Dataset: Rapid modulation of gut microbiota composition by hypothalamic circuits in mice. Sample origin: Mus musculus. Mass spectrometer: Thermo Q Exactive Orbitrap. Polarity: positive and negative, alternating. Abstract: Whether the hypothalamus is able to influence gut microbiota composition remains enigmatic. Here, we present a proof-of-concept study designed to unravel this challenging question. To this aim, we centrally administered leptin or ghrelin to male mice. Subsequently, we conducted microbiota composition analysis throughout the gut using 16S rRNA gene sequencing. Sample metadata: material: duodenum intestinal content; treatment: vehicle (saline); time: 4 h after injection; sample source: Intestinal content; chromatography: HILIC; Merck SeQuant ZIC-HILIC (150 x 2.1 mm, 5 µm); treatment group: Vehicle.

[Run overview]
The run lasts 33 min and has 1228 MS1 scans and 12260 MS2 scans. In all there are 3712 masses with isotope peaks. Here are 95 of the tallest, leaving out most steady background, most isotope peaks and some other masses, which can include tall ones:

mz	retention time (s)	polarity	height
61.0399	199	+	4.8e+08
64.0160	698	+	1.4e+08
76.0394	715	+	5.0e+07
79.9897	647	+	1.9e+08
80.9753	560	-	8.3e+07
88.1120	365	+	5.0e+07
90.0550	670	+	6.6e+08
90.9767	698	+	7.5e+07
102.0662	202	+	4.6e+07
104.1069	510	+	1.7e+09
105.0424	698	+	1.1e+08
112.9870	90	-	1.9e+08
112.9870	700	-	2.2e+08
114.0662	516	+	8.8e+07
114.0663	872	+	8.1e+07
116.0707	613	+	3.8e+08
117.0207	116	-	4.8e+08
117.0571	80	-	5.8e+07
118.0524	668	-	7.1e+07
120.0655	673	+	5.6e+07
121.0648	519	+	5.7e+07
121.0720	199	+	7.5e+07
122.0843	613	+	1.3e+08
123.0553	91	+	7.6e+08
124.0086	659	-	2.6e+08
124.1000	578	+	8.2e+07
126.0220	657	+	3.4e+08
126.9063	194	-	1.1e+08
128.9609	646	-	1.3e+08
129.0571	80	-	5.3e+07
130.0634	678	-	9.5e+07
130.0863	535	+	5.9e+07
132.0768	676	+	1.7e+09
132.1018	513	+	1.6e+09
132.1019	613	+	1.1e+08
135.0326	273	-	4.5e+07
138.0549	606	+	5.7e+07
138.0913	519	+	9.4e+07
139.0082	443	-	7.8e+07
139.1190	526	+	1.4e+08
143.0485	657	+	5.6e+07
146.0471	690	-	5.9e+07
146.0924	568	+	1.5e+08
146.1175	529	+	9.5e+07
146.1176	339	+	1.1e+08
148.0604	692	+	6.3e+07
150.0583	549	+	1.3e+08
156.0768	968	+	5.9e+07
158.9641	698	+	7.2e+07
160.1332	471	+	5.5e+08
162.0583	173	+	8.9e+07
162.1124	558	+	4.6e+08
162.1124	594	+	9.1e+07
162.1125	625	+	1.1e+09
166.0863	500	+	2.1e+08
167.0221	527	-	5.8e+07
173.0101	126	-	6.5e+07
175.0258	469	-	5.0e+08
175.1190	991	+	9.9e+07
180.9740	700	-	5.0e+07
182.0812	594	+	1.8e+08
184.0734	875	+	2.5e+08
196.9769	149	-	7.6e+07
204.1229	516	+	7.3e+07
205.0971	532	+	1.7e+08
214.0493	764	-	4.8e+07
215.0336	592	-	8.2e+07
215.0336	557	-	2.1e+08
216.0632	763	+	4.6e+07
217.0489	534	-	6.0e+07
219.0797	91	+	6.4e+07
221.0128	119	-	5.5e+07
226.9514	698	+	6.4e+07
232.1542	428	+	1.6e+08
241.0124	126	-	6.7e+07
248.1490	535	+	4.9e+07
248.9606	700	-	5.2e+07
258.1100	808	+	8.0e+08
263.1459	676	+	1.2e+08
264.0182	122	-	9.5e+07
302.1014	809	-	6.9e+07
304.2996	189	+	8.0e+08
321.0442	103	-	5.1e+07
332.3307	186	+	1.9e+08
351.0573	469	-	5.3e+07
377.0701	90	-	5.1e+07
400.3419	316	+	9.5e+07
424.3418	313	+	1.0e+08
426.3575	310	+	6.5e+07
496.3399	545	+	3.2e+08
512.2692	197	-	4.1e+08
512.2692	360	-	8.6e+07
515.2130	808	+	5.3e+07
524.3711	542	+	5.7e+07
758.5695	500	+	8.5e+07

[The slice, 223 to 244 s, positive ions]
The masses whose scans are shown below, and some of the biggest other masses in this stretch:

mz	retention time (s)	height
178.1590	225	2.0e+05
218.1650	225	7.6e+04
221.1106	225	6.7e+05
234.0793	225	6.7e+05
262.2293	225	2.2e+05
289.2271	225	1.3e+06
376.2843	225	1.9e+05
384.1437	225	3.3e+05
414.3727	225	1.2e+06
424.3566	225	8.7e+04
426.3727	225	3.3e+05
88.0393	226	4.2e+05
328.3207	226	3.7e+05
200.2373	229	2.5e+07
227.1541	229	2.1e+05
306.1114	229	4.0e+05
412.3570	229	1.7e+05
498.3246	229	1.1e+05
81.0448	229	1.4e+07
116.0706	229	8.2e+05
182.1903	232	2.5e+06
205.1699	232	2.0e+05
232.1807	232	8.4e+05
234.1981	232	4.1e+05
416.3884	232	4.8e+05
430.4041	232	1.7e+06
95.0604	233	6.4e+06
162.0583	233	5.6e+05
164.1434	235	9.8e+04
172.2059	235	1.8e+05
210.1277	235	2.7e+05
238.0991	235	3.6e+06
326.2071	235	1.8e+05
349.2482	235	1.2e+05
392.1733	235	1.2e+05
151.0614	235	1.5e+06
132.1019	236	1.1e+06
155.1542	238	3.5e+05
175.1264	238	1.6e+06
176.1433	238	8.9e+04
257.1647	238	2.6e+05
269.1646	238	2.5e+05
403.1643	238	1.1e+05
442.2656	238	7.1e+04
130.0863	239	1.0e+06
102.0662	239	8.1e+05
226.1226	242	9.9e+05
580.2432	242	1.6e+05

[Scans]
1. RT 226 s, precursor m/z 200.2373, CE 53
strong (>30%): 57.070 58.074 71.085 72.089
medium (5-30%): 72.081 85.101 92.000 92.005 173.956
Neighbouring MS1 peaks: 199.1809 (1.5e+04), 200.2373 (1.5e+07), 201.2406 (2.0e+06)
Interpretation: The ion is C13H30N+.

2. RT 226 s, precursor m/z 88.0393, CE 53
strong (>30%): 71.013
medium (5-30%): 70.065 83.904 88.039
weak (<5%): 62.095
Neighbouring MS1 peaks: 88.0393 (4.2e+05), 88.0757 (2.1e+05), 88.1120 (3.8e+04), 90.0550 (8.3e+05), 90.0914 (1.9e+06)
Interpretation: The ion is C3H6NO2+.

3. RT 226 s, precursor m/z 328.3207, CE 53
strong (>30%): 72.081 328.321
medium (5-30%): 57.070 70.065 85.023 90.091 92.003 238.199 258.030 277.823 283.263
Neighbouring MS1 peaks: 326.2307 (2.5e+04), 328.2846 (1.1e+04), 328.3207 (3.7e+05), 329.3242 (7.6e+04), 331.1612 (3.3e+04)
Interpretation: Fragments: 283.263 C18H35O2+, 90.091 C4H12NO+, 72.081 C4H10N+. Ion C20H42NO2+, likely [M+H]+ of C20H41NO2; structure open.
Chance of each structure for C20H41NO2 [M+H]+: 2-(dimethylamino)ethyl hexadecanoate, CCCCCCCCCCCCCCCC(=O)OCCN(C)C 0.16; 1-(dimethylamino)ethyl hexadecanoate, CCCCCCCCCCCCCCCC(=O)OC(C)N(C)C 0.09; other 0.75

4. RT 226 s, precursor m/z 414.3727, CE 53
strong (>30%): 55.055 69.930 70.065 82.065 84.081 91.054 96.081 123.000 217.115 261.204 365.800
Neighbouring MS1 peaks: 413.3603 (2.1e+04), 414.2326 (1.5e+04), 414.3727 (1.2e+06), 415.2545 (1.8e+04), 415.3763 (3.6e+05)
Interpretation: Tentative composition C28H48NO+. This scan alone may not settle the call.

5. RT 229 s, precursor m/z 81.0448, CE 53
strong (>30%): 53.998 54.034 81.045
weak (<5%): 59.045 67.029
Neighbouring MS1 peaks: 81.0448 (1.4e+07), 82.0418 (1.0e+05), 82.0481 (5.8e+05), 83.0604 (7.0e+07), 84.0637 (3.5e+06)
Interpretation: Ion C4H5N2+, likely [M+H]+ of C4H4N2; structure open.

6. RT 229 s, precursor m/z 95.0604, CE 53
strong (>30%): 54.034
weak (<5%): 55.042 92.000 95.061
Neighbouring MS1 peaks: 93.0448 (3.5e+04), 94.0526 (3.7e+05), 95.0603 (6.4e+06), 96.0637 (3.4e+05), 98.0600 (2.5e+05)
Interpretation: The ion is C5H7N2+.

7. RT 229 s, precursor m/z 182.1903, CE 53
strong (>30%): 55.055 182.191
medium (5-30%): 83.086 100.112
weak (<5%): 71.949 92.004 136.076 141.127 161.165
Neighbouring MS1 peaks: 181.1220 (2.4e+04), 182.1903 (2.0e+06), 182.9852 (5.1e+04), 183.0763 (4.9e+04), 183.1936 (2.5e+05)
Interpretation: The ion is C12H24N+.

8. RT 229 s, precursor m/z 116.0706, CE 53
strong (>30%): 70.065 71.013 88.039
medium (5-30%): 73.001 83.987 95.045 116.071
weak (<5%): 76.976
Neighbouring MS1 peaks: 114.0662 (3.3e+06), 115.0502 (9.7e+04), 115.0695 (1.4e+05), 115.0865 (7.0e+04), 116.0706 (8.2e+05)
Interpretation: Assigned ions: 88.039 C3H6NO2+, 71.013 C3H3O2+, 70.065 C4H8N+. Ion C5H10NO2+, likely [M+H]+ of C5H9NO2; structure open.

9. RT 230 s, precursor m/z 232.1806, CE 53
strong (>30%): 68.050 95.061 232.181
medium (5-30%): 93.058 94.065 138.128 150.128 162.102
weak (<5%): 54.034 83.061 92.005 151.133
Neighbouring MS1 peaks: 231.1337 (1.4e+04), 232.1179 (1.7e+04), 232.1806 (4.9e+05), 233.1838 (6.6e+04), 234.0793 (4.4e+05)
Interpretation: Ion C14H22N3+, likely [M+H]+ of C14H21N3; structure open.

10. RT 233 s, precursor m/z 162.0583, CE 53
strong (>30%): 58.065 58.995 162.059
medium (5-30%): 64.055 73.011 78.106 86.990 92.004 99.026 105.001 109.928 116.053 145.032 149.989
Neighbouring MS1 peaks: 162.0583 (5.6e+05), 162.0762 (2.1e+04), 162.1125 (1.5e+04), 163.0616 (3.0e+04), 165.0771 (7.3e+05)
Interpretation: Peaks explained: 99.026 C5H7S+, 58.995 C2H3S+, 58.065 C3H8N+. Ion C6H12NO2S+, likely [M+H]+ of C6H11NO2S; structure open. Class: Carboxylic acids and derivatives.
Chance of each structure for C6H11NO2S [M+H]+: CC1(C)NC(C(=O)O)CS1 0.29; 2-ethyl-1,3-thiazolidine-4-carboxylic acid, CCC1NC(C(=O)O)CS1 0.24; 6-methylthiomorpholine-3-carboxylic acid, CC1CNC(C(=O)O)CS1 0.04; other 0.43

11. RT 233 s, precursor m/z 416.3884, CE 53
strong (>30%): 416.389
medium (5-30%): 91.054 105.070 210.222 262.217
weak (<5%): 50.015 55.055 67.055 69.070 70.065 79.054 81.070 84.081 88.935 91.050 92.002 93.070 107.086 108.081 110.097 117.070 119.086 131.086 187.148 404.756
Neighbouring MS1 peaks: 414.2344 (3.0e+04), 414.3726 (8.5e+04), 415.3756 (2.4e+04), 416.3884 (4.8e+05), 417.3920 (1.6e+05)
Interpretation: Fragment formulas: 262.217 C17H28NO+, 210.222 C14H28N+, 110.097 C7H12N+, 105.070 C8H9+, 91.054 C7H7+, 84.081 C5H10N+. Best formula C28H49NO as [M+H]+; not identified further.

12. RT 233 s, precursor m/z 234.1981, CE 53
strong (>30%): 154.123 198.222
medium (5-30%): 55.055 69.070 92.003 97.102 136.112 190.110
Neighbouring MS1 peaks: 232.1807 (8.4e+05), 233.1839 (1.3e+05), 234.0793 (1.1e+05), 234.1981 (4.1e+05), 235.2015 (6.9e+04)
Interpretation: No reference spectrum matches. Formula: undetermined. Neutral losses: HCl to 198.222. Low-mass fragments fit 136.112 C9H14N+, 97.102 C7H13+, 69.070 C5H9+, 55.055 C4H7+.

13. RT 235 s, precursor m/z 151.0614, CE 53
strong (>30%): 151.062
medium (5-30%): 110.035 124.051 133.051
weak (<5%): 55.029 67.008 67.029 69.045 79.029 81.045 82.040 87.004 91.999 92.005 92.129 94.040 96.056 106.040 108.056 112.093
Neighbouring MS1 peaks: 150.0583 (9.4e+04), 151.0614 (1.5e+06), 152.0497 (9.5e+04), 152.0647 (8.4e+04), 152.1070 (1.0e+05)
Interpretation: The ion is C6H7N4O+. Class: Imidazopyrimidines.

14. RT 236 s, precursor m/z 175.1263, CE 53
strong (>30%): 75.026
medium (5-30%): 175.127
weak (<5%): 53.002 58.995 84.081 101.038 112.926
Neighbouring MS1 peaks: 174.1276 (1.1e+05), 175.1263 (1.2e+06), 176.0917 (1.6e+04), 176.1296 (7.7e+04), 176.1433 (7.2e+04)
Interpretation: Ion C8H19N2S+, likely [M+H]+ of C8H18N2S; structure open.

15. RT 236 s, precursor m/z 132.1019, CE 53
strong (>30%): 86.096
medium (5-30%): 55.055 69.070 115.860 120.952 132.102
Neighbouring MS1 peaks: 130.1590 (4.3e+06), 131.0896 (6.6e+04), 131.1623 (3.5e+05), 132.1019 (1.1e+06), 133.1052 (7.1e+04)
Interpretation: Assigned ions: 86.096 C5H12N+, 69.070 C5H9+, 55.055 C4H7+. Ion C6H14NO2+, likely [M+H]+ of C6H13NO2; structure open.
Chance of each structure for C6H13NO2 [M+H]+: Leucine, CC(C)CC(N)C(=O)O 0.26; Isoleucine, CCC(C)C(N)C(=O)O 0.08; other 0.66

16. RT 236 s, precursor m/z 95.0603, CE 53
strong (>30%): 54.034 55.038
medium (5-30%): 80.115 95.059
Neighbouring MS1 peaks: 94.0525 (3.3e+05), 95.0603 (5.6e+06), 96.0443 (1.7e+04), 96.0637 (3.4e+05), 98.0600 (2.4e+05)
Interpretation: Tentative composition C5H7N2+. Some main peaks are unassigned, so the spectrum may be mixed.

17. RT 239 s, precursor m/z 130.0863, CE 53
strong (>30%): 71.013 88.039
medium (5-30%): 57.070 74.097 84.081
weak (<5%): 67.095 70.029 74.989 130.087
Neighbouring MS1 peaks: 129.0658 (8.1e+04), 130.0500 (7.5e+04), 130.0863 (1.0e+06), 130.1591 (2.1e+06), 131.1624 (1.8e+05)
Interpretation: Assigned product ions: 88.039 C3H6NO2+, 84.081 C5H10N+, 74.097 C4H12N+, 71.013 C3H3O2+, 57.070 C4H9+. Ion C6H12NO2+, likely [M+H]+ of C6H11NO2; structure open.
Chance of each structure for C6H11NO2 [M+H]+: CC(C)NC(=O)C=CO (in silico) 0.09; 3-propoxyprop-2-enamide, CCCOC=CC(N)=O 0.03; 3-hydroxy-N-propylprop-2-enamide, CCCNC(=O)C=CO 0.03; other 0.85

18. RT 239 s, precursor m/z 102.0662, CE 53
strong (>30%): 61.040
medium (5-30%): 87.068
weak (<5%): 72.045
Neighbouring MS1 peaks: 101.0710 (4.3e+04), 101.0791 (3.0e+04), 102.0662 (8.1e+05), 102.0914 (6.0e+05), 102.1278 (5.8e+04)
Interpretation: The ion is C3H8N3O+.

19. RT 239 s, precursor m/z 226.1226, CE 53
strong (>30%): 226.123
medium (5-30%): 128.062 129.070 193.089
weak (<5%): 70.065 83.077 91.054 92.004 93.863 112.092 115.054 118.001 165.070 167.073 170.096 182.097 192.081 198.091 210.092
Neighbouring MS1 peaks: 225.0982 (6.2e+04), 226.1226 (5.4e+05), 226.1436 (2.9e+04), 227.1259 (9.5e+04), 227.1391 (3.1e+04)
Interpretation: Ion C15H16NO+, likely [M+H]+ of C15H15NO; structure open.

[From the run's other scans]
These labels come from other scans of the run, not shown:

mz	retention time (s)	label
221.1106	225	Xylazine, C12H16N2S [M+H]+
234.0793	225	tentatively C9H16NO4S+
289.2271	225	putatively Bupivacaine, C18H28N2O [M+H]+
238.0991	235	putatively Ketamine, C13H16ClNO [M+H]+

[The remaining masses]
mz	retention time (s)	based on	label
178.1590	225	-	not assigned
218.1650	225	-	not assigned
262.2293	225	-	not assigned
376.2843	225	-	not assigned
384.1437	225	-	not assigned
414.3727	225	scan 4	tentatively C28H48NO+
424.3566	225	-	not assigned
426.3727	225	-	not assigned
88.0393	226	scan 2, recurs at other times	C3H6NO2+ (perhaps background, or a peak's tail)
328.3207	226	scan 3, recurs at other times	probably C20H41NO2 [M+H]+ (perhaps background, or a peak's tail)
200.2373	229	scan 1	C13H30N+
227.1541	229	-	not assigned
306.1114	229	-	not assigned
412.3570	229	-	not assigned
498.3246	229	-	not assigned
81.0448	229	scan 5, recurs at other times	probably C4H4N2 [M+H]+ (perhaps background, or a peak's tail)
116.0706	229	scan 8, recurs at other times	probably C5H9NO2 [M+H]+ (perhaps background, or a peak's tail)
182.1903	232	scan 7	C12H24N+
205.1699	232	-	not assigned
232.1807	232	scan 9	probably C14H21N3 [M+H]+
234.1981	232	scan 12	not assigned
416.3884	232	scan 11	probably C28H49NO [M+H]+
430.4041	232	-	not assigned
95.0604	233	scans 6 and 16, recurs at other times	C5H7N2+ (perhaps background, or a peak's tail)
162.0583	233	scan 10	probably C6H11NO2S [M+H]+
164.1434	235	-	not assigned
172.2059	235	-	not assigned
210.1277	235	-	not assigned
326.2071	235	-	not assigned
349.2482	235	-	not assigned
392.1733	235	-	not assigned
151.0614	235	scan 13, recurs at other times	C6H7N4O+ (perhaps background, or a peak's tail)
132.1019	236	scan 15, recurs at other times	probably C6H13NO2 [M+H]+ (perhaps background, or a peak's tail)
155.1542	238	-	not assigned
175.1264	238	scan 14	probably C8H18N2S [M+H]+
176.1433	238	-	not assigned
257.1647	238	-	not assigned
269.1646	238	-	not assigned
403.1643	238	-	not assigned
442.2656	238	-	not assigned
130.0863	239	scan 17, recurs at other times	probably C6H11NO2 [M+H]+ (perhaps background, or a peak's tail)
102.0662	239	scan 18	C3H8N3O+
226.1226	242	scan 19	probably C15H15NO [M+H]+
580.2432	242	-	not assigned